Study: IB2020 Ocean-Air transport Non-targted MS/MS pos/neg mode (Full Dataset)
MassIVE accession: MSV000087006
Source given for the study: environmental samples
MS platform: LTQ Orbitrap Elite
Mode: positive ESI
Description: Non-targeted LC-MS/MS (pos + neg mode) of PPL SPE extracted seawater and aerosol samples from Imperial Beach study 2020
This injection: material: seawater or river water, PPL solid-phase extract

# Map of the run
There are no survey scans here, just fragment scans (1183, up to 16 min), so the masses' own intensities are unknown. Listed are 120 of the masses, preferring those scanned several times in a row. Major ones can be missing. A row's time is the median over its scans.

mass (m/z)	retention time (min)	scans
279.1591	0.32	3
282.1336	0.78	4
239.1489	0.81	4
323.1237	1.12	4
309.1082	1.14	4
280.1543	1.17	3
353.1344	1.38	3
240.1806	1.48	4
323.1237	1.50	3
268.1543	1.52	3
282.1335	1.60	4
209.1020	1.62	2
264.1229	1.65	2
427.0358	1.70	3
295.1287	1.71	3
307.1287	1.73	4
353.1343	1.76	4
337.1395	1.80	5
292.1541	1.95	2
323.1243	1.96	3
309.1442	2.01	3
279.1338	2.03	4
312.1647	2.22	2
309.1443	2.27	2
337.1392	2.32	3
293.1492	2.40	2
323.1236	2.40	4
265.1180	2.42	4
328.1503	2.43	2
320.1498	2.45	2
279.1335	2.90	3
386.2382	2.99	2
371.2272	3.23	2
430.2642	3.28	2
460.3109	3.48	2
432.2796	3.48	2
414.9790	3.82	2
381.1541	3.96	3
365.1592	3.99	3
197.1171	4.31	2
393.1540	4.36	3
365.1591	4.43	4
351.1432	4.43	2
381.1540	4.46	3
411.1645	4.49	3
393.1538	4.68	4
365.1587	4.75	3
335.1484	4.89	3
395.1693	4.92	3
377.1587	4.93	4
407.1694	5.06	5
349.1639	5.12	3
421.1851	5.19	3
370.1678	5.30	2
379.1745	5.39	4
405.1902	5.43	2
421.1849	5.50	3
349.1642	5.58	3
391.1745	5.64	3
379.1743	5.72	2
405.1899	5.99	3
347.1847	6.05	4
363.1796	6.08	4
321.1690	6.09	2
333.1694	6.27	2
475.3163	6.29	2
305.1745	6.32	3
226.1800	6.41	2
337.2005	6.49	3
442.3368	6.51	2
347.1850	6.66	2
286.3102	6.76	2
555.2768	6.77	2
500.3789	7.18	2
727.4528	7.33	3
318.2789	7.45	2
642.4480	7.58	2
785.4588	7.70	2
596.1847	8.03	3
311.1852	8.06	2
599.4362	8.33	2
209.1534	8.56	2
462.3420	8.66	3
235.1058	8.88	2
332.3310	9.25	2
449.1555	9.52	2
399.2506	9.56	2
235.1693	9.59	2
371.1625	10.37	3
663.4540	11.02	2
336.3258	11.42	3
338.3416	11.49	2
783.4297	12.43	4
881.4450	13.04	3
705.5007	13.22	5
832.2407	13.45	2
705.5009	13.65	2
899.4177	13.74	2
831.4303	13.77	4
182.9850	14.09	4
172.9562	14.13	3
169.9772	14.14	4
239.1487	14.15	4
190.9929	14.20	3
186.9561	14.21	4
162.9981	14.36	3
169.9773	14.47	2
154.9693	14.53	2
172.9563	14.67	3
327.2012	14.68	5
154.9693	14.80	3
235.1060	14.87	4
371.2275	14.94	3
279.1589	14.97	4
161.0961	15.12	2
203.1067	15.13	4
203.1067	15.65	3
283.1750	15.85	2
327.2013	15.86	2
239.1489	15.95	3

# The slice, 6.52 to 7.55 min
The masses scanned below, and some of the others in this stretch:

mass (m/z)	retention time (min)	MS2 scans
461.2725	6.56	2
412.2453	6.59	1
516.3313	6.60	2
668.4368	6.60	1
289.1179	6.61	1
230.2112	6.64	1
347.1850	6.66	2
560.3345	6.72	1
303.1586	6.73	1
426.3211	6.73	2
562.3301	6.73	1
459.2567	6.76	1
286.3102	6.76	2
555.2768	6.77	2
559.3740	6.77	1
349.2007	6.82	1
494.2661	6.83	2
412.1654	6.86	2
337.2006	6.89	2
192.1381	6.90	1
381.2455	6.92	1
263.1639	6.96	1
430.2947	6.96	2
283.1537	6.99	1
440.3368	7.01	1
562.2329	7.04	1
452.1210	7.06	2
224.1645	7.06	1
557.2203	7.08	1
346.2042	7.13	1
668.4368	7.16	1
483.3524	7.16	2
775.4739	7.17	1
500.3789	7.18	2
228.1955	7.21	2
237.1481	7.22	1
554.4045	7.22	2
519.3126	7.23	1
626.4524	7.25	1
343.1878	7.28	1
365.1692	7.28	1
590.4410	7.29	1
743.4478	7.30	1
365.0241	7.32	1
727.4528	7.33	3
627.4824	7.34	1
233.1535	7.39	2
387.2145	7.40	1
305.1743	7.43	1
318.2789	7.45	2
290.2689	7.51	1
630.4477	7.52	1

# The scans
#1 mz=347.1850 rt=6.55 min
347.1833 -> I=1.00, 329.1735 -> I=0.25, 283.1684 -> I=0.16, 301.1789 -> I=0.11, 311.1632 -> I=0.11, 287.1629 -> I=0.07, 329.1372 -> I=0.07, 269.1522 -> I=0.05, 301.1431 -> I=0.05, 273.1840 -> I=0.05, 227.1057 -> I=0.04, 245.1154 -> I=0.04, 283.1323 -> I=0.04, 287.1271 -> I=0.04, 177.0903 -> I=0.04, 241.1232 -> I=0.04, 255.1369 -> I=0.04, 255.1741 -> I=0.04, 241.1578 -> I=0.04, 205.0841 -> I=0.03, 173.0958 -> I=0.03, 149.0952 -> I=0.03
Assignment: Ion formula C20H27O5+; adduct and structure open. Estimated probability 0.99.
Peak assignments: m/z 149.0952 C10H13O+; m/z 173.0958 C12H13O+; m/z 177.0903 C11H13O2+; m/z 205.0841 C12H13O3+; m/z 227.1057 C15H15O2+; m/z 241.1578 C17H21O+; m/z 245.1154 C15H17O3+; m/z 255.1369 C17H19O2+ loss of C3H8O3; m/z 255.1741 C18H23O+ loss of C2H4O4; m/z 269.1522 C18H21O2+ loss of C2H6O3; m/z 273.1840 C18H25O2+ loss of C2H2O3; m/z 283.1323 C18H19O3+; m/z 283.1684 C19H23O2+ loss of CH2O2 + H2O; m/z 287.1271 C17H19O4+ loss of C3H8O; m/z 287.1629 C18H23O3+ loss of C2H4O2; m/z 301.1431 C18H21O4+ loss of C2H6O; m/z 301.1789 C19H25O3+ loss of CH2O2; m/z 311.1632 C20H23O3+ loss of 2 H2O; m/z 329.1735 C20H25O4+ loss of H2O; m/z 347.1833 C20H27O5+ precursor

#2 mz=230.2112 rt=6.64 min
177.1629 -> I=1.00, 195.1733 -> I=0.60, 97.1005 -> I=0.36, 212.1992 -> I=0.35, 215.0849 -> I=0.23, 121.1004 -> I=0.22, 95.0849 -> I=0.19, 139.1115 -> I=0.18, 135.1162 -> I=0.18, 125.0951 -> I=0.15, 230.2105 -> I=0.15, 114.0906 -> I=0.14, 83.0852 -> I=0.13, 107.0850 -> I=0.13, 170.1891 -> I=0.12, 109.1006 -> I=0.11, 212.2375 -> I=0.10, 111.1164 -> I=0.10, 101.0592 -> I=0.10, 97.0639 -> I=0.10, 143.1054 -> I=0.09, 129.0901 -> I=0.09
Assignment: Ion formula C13H28NO2+; adduct and structure open. Estimated probability 1.00.
Peak assignments: m/z 83.0852 C6H11+; m/z 95.0849 C7H11+; m/z 97.0639 C6H9O+; m/z 97.1005 C7H13+; m/z 101.0592 C5H9O2+; m/z 107.0850 C8H11+; m/z 109.1006 C8H13+; m/z 111.1164 C8H15+; m/z 121.1004 C9H13+; m/z 125.0951 C8H13O+; m/z 129.0901 C7H13O2+; m/z 135.1162 C10H15+; m/z 143.1054 C8H15O2+ loss of C5H13N; m/z 170.1891 C11H24N+ loss of C2H4O2; m/z 177.1629 C13H21+ loss of 2 H2O + NH3; m/z 195.1733 C13H23O+ loss of H2O + NH3; m/z 212.1992 C13H26NO+ loss of H2O; m/z 230.2105 C13H28NO2+ precursor

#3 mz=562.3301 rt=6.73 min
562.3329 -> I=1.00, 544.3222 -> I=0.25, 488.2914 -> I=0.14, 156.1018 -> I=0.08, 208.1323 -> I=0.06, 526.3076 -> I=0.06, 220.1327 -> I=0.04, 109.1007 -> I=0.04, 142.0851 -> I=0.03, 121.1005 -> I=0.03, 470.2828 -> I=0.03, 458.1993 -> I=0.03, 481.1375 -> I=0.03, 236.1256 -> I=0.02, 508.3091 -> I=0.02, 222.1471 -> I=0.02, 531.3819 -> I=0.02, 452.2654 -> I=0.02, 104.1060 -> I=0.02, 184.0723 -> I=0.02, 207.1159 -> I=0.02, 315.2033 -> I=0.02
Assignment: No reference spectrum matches. No formula scored well. Precursor loses 2 H2O to 526.3076. By mass alone: 156.1018 C8H14NO2+, 121.1005 C9H13+, 109.1007 C8H13+, 104.1060 C5H14NO+.

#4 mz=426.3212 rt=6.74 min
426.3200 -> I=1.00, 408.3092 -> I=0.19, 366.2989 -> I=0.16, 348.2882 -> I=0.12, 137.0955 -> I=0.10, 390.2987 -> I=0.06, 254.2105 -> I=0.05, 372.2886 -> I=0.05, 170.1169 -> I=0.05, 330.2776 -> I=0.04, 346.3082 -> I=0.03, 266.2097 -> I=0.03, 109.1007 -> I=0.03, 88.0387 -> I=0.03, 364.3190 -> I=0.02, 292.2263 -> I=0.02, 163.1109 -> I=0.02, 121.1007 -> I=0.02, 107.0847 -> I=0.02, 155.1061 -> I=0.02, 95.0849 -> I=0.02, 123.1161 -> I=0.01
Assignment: C24H44NO5+; most likely C24H43NO5 as [M+H]+. No structure assigned. Estimated probability 0.75.
Peak assignments: m/z 88.0387 C3H6NO2+; m/z 95.0849 C7H11+; m/z 107.0847 C8H11+; m/z 109.1007 C8H13+; m/z 121.1007 C9H13+; m/z 123.1161 C9H15+; m/z 137.0955 C9H13O+; m/z 155.1061 C9H15O2+; m/z 163.1109 C11H15O+; m/z 170.1169 C9H16NO2+; m/z 254.2105 C15H28NO2+; m/z 266.2097 C16H28NO2+; m/z 292.2263 C18H30NO2+; m/z 330.2776 C22H36NO+; m/z 346.3082 C23H40NO+ loss of CH4O4; m/z 348.2882 C22H38NO2+ loss of C2H6O3; m/z 364.3190 C23H42NO2+ loss of CH2O3; m/z 366.2989 C22H40NO3+ loss of C2H4O2; m/z 372.2886 C24H38NO2+ loss of 3 H2O; m/z 390.2987 C24H40NO3+ loss of 2 H2O; m/z 408.3092 C24H42NO4+ loss of H2O; m/z 426.3200 C24H44NO5+ precursor

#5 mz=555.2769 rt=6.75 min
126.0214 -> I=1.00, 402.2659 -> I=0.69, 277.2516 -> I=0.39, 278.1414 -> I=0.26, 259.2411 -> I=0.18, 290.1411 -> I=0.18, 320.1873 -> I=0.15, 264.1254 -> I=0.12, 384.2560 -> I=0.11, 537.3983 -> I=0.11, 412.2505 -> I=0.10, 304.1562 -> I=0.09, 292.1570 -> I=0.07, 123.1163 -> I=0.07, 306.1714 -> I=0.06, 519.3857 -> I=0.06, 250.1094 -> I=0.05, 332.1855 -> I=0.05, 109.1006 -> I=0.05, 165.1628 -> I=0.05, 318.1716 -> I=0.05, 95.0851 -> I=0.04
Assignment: C24H47N2O8S2+; most likely C24H46N2O8S2 as [M+H]+. No structure assigned. Estimated probability 0.74.
Peak assignments: m/z 95.0851 C7H11+; m/z 109.1006 C8H13+; m/z 123.1163 C9H15+; m/z 126.0214 C2H8NO3S+; m/z 165.1628 C12H21+; m/z 250.1094 C10H20NO4S+; m/z 259.2411 C19H31+; m/z 264.1254 C11H22NO4S+; m/z 277.2516 C19H33O+; m/z 278.1414 C12H24NO4S+; m/z 290.1411 C13H24NO4S+; m/z 292.1570 C13H26NO4S+; m/z 304.1562 C14H26NO4S+; m/z 306.1714 C14H28NO4S+; m/z 318.1716 C15H28NO4S+; m/z 320.1873 C15H30NO4S+; m/z 402.2659 C21H40NO4S+; m/z 412.2505 C22H38NO4S+

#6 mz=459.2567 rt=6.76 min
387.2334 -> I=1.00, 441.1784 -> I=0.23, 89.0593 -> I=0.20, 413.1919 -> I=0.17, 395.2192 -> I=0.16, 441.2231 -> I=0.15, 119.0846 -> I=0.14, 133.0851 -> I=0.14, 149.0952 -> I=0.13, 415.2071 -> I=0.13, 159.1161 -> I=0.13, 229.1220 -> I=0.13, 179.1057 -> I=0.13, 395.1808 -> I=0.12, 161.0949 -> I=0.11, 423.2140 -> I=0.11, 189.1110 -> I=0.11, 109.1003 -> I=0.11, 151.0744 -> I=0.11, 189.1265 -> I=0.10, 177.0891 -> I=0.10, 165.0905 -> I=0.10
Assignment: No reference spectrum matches. No formula scored well. By mass alone: 165.0905 C10H13O2+, 159.1161 C12H15+, 149.0952 C10H13O+, 133.0851 C6H13O3+, 119.0846 C9H11+, 109.1003 C8H13+, 89.0593 C4H9O2+. Often a marker: 89.0593 (polyethylene glycol unit); isomers are possible.

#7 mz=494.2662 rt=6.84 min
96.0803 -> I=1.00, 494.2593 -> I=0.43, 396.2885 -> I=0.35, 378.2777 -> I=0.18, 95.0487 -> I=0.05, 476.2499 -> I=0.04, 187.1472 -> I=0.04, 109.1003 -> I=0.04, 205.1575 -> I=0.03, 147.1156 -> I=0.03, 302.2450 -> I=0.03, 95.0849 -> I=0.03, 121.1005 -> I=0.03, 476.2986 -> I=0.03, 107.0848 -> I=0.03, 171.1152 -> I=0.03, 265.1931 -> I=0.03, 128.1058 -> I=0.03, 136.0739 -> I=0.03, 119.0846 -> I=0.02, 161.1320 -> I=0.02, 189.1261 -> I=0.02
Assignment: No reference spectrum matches. No formula scored well. Precursor loses H3PO4 to 396.2885. By mass alone: 96.0803 C6H10N+, 95.0487 C6H7O+.

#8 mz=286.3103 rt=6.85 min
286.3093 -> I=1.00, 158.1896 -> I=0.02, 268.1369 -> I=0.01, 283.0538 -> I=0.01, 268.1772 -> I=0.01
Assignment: Ion formula C18H40NO+; adduct and structure open.

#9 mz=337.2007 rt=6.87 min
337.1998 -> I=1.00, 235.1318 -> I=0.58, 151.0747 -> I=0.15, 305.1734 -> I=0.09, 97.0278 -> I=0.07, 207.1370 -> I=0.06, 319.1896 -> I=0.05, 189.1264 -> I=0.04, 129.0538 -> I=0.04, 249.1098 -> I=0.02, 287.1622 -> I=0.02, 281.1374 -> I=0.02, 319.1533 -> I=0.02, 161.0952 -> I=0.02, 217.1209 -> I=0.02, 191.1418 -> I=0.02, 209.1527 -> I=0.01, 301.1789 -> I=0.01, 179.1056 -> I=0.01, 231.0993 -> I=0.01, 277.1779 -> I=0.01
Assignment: Ion formula C19H29O5+; adduct and structure open. Estimated probability 1.00.
Peak assignments: m/z 97.0278 C5H5O2+; m/z 129.0538 C6H9O3+; m/z 151.0747 C9H11O2+; m/z 189.1264 C13H17O+; m/z 207.1370 C13H19O2+; m/z 235.1318 C14H19O3+; m/z 305.1734 C18H25O4+ loss of CH4O; m/z 319.1896 C19H27O4+ loss of H2O; m/z 337.1998 C19H29O5+ precursor

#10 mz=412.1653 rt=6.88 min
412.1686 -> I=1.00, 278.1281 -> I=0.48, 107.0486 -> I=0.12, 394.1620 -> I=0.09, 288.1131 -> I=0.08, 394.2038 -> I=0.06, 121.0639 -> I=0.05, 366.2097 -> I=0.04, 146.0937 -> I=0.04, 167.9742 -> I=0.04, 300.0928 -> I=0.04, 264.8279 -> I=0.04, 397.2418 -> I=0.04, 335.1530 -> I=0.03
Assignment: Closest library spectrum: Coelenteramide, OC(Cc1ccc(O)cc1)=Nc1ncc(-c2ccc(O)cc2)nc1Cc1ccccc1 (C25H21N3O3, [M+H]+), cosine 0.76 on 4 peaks; too weak to name it. Candidate ion formulas, none certain: C25H22N3O3+, score 0.51. The first would be C25H21N3O3 as [M+H]+. If C25H22N3O3+: fragments: 335.1530 C24H19N2+, 278.1281 C17H16N3O+, 121.0639 C8H9O+, 107.0486 C7H7O+.

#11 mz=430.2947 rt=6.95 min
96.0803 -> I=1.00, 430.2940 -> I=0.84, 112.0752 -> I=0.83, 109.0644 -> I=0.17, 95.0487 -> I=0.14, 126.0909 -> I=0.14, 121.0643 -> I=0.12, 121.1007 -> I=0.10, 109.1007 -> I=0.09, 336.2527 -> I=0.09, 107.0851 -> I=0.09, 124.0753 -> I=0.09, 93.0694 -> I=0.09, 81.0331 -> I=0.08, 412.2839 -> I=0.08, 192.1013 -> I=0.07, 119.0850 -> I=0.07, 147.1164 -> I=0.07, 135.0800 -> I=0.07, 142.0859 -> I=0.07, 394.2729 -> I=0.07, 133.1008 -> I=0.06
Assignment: Ion formula C26H40NO4+; adduct and structure open. Estimated probability 1.00.
Peak assignments: m/z 81.0331 C5H5O+; m/z 93.0694 C7H9+; m/z 95.0487 C6H7O+; m/z 96.0803 C6H10N+; m/z 107.0851 C8H11+; m/z 109.0644 C7H9O+; m/z 109.1007 C8H13+; m/z 112.0752 C6H10NO+; m/z 119.0850 C9H11+; m/z 121.0643 C8H9O+; m/z 121.1007 C9H13+; m/z 124.0753 C7H10NO+; m/z 126.0909 C7H12NO+; m/z 133.1008 C10H13+; m/z 135.0800 C9H11O+; m/z 142.0859 C7H12NO2+; m/z 147.1164 C11H15+; m/z 192.1013 C11H14NO2+; m/z 336.2527 C20H34NO3+ loss of C6H6O; m/z 394.2729 C26H36NO2+ loss of 2 H2O; m/z 412.2839 C26H38NO3+ loss of H2O; m/z 430.2940 C26H40NO4+ precursor

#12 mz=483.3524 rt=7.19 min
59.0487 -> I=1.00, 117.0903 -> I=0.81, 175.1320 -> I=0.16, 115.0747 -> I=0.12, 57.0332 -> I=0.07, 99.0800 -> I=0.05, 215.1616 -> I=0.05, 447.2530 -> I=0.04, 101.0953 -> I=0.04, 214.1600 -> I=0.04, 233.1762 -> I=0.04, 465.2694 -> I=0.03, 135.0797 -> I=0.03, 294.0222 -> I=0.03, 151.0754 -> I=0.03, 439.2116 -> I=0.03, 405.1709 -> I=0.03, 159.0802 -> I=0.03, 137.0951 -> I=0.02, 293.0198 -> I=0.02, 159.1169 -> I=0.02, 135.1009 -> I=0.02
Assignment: [M+H]+ of C24H50O9. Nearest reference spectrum PPG (8), CC(O)COC(C)COC(C)COC(C)COC(C)COC(C)COC(C)COC(C)CO; the fit is partial, so an isomer is as likely.
Peak assignments: m/z 57.0332 C3H5O+; m/z 59.0487 C3H7O+; m/z 99.0800 C6H11O+; m/z 101.0953 C6H13O+; m/z 115.0747 C6H11O2+; m/z 117.0903 C6H13O2+; m/z 175.1320 C9H19O3+

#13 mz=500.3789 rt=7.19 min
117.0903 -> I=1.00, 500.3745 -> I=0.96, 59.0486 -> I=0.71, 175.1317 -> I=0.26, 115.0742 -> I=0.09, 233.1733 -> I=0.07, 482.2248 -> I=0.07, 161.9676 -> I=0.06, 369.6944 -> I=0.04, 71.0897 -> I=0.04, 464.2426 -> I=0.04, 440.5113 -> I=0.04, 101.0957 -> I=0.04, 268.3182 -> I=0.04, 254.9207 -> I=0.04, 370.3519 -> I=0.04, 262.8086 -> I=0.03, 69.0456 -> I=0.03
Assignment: Appears at about the same time as scan 12, and the two masses fit one molecule, C24H50O9, as [M+H]+ there and [M+NH4]+ here. Tentatively PPG (8), CC(O)COC(C)COC(C)COC(C)COC(C)COC(C)COC(C)COC(C)CO (C24H50O9, [M+NH4]+). Estimated probability 0.70.
Peak assignments: m/z 59.0486 C3H7O+; m/z 115.0742 C6H11O2+; m/z 117.0903 C6H13O2+; m/z 175.1317 C9H19O3+; m/z 233.1733 C12H25O4+; m/z 500.3745 C24H54NO9+ precursor
Possible structures for C24H50O9 [M+NH4]+ (probability): PPG (8), CC(O)COC(C)COC(C)COC(C)COC(C)COC(C)COC(C)COC(C)CO, p=0.70; CC(O)COC(C)COC(C)COC(C)COCC(C)OCC(C)OCC(C)OCC(C)O, p=0.06; not listed, p=0.24

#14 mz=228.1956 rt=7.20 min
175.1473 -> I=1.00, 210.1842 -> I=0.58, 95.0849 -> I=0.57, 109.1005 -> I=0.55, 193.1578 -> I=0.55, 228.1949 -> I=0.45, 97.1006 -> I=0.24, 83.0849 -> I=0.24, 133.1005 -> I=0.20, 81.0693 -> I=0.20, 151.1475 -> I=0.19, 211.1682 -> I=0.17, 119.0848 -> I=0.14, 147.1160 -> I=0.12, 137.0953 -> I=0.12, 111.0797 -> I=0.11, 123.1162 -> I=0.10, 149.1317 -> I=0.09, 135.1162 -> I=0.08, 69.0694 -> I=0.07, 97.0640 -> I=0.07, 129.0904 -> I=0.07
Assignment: Ion formula C13H26NO2+; adduct and structure open. Estimated probability 1.00.
Peak assignments: m/z 69.0694 C5H9+; m/z 81.0693 C6H9+; m/z 83.0849 C6H11+; m/z 95.0849 C7H11+; m/z 97.0640 C6H9O+; m/z 97.1006 C7H13+; m/z 109.1005 C8H13+; m/z 111.0797 C7H11O+; m/z 119.0848 C9H11+; m/z 123.1162 C9H15+; m/z 129.0904 C7H13O2+ loss of C6H13N; m/z 133.1005 C10H13+; m/z 135.1162 C10H15+; m/z 147.1160 C11H15+; m/z 149.1317 C11H17+; m/z 151.1475 C11H19+ loss of C2H7NO2; m/z 175.1473 C13H19+ loss of 2 H2O + NH3; m/z 193.1578 C13H21O+ loss of H2O + NH3; m/z 210.1842 C13H24NO+ loss of H2O; m/z 211.1682 C13H23O2+ loss of NH3; m/z 228.1949 C13H26NO2+ precursor

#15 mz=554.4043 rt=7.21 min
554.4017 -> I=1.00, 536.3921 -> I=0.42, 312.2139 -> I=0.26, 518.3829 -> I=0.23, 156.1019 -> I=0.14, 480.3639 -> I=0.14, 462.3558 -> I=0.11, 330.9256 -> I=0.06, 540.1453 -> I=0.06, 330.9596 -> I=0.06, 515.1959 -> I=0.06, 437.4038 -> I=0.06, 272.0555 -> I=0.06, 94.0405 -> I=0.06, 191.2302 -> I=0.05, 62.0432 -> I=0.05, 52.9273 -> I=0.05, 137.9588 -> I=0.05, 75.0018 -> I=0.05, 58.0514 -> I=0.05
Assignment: Ion formula probably C31H56NO7+.

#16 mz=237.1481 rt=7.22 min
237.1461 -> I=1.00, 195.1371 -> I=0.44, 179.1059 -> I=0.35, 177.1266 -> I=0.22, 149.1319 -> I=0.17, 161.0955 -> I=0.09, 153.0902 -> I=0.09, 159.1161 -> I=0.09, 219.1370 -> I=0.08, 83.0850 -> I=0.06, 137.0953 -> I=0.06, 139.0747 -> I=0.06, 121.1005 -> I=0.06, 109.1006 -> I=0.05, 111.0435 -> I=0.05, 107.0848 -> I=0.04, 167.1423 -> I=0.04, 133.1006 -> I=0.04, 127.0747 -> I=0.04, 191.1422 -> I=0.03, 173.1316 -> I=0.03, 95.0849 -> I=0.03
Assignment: Ion formula C14H21O3+; adduct and structure open. Estimated probability 1.00.
Peak assignments: m/z 83.0850 C6H11+; m/z 95.0849 C7H11+; m/z 107.0848 C8H11+; m/z 109.1006 C8H13+; m/z 111.0435 C6H7O2+; m/z 121.1005 C9H13+; m/z 127.0747 C7H11O2+; m/z 133.1006 C10H13+; m/z 137.0953 C9H13O+; m/z 139.0747 C8H11O2+ loss of C6H10O; m/z 149.1319 C11H17+ loss of C3H4O3; m/z 153.0902 C9H13O2+ loss of C5H8O; m/z 159.1161 C12H15+ loss of C2H6O3; m/z 161.0955 C11H13O+ loss of C3H8O2; m/z 167.1423 C11H19O+ loss of C3H2O2; m/z 173.1316 C13H17+ loss of CH2O2 + H2O; m/z 177.1266 C12H17O+ loss of C2H4O2; m/z 179.1059 C11H15O2+ loss of C3H6O; m/z 191.1422 C13H19O+ loss of CH2O2; m/z 195.1371 C12H19O2+ loss of C2H2O; m/z 219.1370 C14H19O2+ loss of H2O; m/z 237.1461 C14H21O3+ precursor

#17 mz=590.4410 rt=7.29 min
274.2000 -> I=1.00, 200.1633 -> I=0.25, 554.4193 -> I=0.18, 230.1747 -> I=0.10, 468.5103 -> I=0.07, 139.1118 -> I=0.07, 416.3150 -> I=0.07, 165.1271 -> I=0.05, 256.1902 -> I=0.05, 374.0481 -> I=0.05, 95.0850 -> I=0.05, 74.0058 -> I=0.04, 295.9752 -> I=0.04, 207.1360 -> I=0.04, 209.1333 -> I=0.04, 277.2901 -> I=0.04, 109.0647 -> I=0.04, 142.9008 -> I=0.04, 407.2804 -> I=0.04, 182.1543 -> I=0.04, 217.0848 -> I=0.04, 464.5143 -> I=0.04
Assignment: Ion formula probably C35H60NO6+. Estimated probability 0.59.
Peak assignments: m/z 95.0850 C7H11+; m/z 109.0647 C7H9O+; m/z 139.1118 C9H15O+; m/z 165.1271 C11H17O+; m/z 200.1633 C11H22NO2+; m/z 207.1360 C13H19O2+; m/z 230.1747 C12H24NO3+; m/z 256.1902 C14H26NO3+; m/z 274.2000 C14H28NO4+; m/z 416.3150 C26H42NO3+; m/z 554.4193 C35H56NO4+ loss of 2 H2O

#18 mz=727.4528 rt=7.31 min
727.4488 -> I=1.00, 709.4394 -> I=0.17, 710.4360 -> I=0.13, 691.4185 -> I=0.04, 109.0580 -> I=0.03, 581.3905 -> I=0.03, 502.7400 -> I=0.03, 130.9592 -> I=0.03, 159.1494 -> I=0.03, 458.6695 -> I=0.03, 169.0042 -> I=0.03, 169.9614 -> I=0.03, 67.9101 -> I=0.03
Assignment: Ion formula probably C41H63N2O9+.

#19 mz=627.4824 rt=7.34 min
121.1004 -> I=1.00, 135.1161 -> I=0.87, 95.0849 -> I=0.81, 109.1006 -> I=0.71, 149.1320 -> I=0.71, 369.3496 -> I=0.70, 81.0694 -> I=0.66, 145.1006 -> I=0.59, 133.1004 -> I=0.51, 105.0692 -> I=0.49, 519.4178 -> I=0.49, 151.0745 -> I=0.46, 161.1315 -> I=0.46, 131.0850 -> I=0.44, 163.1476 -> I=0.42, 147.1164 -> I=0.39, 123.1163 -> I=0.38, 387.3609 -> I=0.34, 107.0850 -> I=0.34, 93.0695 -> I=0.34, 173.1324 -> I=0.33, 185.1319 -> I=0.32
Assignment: C36H67O8+; most likely C36H66O8 as [M+H]+. No structure assigned. Estimated probability 0.83.
Peak assignments: m/z 81.0694 C6H9+; m/z 93.0695 C7H9+; m/z 95.0849 C7H11+; m/z 105.0692 C8H9+; m/z 107.0850 C8H11+; m/z 109.1006 C8H13+; m/z 121.1004 C9H13+; m/z 123.1163 C9H15+; m/z 131.0850 C10H11+; m/z 133.1004 C10H13+; m/z 135.1161 C10H15+; m/z 145.1006 C11H13+; m/z 147.1164 C11H15+; m/z 149.1320 C11H17+; m/z 151.0745 C9H11O2+; m/z 161.1315 C12H17+; m/z 163.1476 C12H19+; m/z 173.1324 C13H17+; m/z 185.1319 C14H17+; m/z 387.3609 C27H47O+

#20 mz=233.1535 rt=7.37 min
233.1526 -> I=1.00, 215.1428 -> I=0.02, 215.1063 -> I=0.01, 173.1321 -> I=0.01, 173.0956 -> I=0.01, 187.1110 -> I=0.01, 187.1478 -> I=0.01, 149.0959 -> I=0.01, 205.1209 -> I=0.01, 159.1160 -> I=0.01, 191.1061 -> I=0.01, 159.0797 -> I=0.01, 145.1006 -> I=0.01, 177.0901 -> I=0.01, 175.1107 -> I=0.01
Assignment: Ion formula C15H21O2+; adduct and structure open. Estimated probability 1.00.
Peak assignments: m/z 145.1006 C11H13+ loss of C4H8O2; m/z 149.0959 C10H13O+ loss of C5H8O; m/z 159.0797 C11H11O+ loss of C4H10O; m/z 159.1160 C12H15+ loss of C3H6O2; m/z 173.0956 C12H13O+ loss of C3H8O; m/z 173.1321 C13H17+ loss of C2H4O2; m/z 175.1107 C12H15O+ loss of C3H6O; m/z 177.0901 C11H13O2+ loss of C4H8; m/z 187.1110 C13H15O+ loss of C2H6O; m/z 187.1478 C14H19+ loss of CH2O2; m/z 191.1061 C12H15O2+ loss of C3H6; m/z 205.1209 C13H17O2+ loss of C2H4; m/z 215.1428 C15H19O+ loss of H2O; m/z 233.1526 C15H21O2+ precursor

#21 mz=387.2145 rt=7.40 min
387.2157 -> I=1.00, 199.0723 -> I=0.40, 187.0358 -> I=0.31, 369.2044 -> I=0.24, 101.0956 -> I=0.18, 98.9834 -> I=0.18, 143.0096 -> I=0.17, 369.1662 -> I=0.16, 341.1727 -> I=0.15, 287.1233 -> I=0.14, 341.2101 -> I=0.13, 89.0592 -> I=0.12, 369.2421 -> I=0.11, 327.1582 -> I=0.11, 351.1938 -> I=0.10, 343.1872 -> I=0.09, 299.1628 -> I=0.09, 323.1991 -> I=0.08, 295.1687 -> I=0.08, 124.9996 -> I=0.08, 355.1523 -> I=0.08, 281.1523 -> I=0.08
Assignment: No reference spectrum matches. No formula scored well. By mass alone: 101.0956 C6H13O+, 89.0592 C4H9O2+. Often a marker: 89.0592 (polyethylene glycol unit); isomers are possible.

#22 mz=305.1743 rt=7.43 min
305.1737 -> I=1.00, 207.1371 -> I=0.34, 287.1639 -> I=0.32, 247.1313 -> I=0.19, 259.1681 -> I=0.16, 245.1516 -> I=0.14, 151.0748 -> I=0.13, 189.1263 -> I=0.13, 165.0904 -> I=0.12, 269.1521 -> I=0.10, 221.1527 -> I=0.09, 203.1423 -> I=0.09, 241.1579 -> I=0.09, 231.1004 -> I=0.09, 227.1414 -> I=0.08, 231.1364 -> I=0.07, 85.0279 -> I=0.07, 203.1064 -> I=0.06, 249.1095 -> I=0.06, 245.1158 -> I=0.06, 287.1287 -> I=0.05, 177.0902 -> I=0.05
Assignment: Ion formula C18H25O4+; adduct and structure open. Estimated probability 1.00.
Peak assignments: m/z 85.0279 C4H5O2+; m/z 151.0748 C9H11O2+; m/z 165.0904 C10H13O2+; m/z 177.0902 C11H13O2+; m/z 189.1263 C13H17O+; m/z 203.1064 C13H15O2+; m/z 203.1423 C14H19O+; m/z 207.1371 C13H19O2+ loss of C5H6O2; m/z 221.1527 C14H21O2+ loss of C4H4O2; m/z 227.1414 C16H19O+ loss of C2H6O3; m/z 231.1004 C14H15O3+ loss of C4H10O; m/z 231.1364 C15H19O2+ loss of C3H6O2; m/z 241.1579 C17H21O+ loss of CH2O2 + H2O; m/z 245.1158 C15H17O3+ loss of C3H8O; m/z 245.1516 C16H21O2+ loss of C2H4O2; m/z 247.1313 C15H19O3+ loss of C3H6O; m/z 259.1681 C17H23O2+ loss of CH2O2; m/z 269.1521 C18H21O2+ loss of 2 H2O; m/z 305.1737 C18H25O4+ precursor

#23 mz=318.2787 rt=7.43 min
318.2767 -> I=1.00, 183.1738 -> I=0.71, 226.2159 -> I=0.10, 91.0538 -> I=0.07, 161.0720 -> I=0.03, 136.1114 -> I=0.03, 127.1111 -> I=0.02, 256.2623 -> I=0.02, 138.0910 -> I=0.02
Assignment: Ion formula C21H36NO+; adduct and structure open. Estimated probability 1.00.
Peak assignments: m/z 91.0538 C7H7+; m/z 136.1114 C9H14N+; m/z 183.1738 C12H23O+; m/z 226.2159 C14H28NO+ loss of C7H8; m/z 318.2767 C21H36NO+ precursor

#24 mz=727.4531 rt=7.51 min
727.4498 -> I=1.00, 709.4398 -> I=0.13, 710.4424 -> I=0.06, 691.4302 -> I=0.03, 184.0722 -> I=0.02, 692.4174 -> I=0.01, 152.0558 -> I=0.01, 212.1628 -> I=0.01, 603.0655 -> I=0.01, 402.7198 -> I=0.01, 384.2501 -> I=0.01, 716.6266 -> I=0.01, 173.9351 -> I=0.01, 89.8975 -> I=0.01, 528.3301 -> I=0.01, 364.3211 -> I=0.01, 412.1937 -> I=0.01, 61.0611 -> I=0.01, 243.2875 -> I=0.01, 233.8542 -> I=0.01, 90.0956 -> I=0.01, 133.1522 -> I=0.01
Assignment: C41H63N2O9+; most likely C41H62N2O9 as [M+H]+. No structure assigned. Estimated probability 0.73.
Peak assignments: m/z 212.1628 C12H22NO2+; m/z 412.1937 C20H30NO8+; m/z 528.3301 C31H46NO6+; m/z 691.4302 C41H59N2O7+ loss of 2 H2O; m/z 709.4398 C41H61N2O8+ loss of H2O; m/z 727.4498 C41H63N2O9+ precursor

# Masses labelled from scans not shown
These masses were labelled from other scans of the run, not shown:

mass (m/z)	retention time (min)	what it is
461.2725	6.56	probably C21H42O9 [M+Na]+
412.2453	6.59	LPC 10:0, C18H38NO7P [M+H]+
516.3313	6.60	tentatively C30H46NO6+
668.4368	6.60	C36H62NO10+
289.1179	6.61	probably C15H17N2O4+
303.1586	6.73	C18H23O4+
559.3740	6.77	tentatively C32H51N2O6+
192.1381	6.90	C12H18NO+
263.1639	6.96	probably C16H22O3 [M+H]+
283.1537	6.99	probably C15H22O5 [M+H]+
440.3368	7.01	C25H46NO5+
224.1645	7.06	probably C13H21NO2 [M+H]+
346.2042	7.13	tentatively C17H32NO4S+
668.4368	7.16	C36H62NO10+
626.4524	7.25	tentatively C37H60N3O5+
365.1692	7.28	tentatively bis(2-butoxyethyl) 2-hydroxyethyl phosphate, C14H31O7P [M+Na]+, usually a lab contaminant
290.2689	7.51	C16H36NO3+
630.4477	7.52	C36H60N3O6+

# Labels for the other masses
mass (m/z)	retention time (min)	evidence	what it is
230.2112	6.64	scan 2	C13H28NO2+
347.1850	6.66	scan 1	C20H27O5+
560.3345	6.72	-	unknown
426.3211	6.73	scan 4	probably C24H43NO5 [M+H]+
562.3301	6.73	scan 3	unknown
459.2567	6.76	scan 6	unknown
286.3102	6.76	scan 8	probably C18H40NO+
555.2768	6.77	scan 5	probably C24H46N2O8S2 [M+H]+
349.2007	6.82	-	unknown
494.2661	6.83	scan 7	unknown
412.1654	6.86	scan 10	unknown
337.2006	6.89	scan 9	C19H29O5+
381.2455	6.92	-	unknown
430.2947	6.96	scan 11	C26H40NO4+
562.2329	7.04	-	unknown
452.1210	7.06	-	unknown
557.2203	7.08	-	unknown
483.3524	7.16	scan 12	tentatively PPG (8) or an isomer, C24H50O9 [M+H]+, usually a lab contaminant
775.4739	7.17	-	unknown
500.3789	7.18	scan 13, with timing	probably [M+NH4]+ of the molecule that gives 483.3524 (tentatively PPG (8) or an isomer), usually a lab contaminant
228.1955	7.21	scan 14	C13H26NO2+
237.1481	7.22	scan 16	C14H21O3+
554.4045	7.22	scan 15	tentatively C31H56NO7+
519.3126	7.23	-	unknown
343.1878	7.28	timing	probably [M+H]+ of the molecule that gives 365.1692 (tentatively bis(2-butoxyethyl) 2-hydroxyethyl phosphate), usually a lab contaminant
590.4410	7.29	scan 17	tentatively C35H60NO6+
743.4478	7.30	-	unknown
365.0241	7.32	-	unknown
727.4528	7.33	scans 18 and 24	probably C41H62N2O9 [M+H]+
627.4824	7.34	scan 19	probably C36H66O8 [M+H]+
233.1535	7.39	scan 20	C15H21O2+
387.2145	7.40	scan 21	unknown
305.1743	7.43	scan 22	C18H25O4+
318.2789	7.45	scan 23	C21H36NO+

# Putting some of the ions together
- At 7.16 min, 2 masses probably come from one molecule, tentatively PPG (8) or an isomer (C24H50O9), usually a lab contaminant: 483.3524 [M+H]+ and 500.3789 [M+NH4]+.
- At 7.28 min, 2 masses probably come from one molecule, tentatively bis(2-butoxyethyl) 2-hydroxyethyl phosphate (C14H31O7P), usually a lab contaminant: 365.1692 [M+Na]+ and 343.1878 [M+H]+.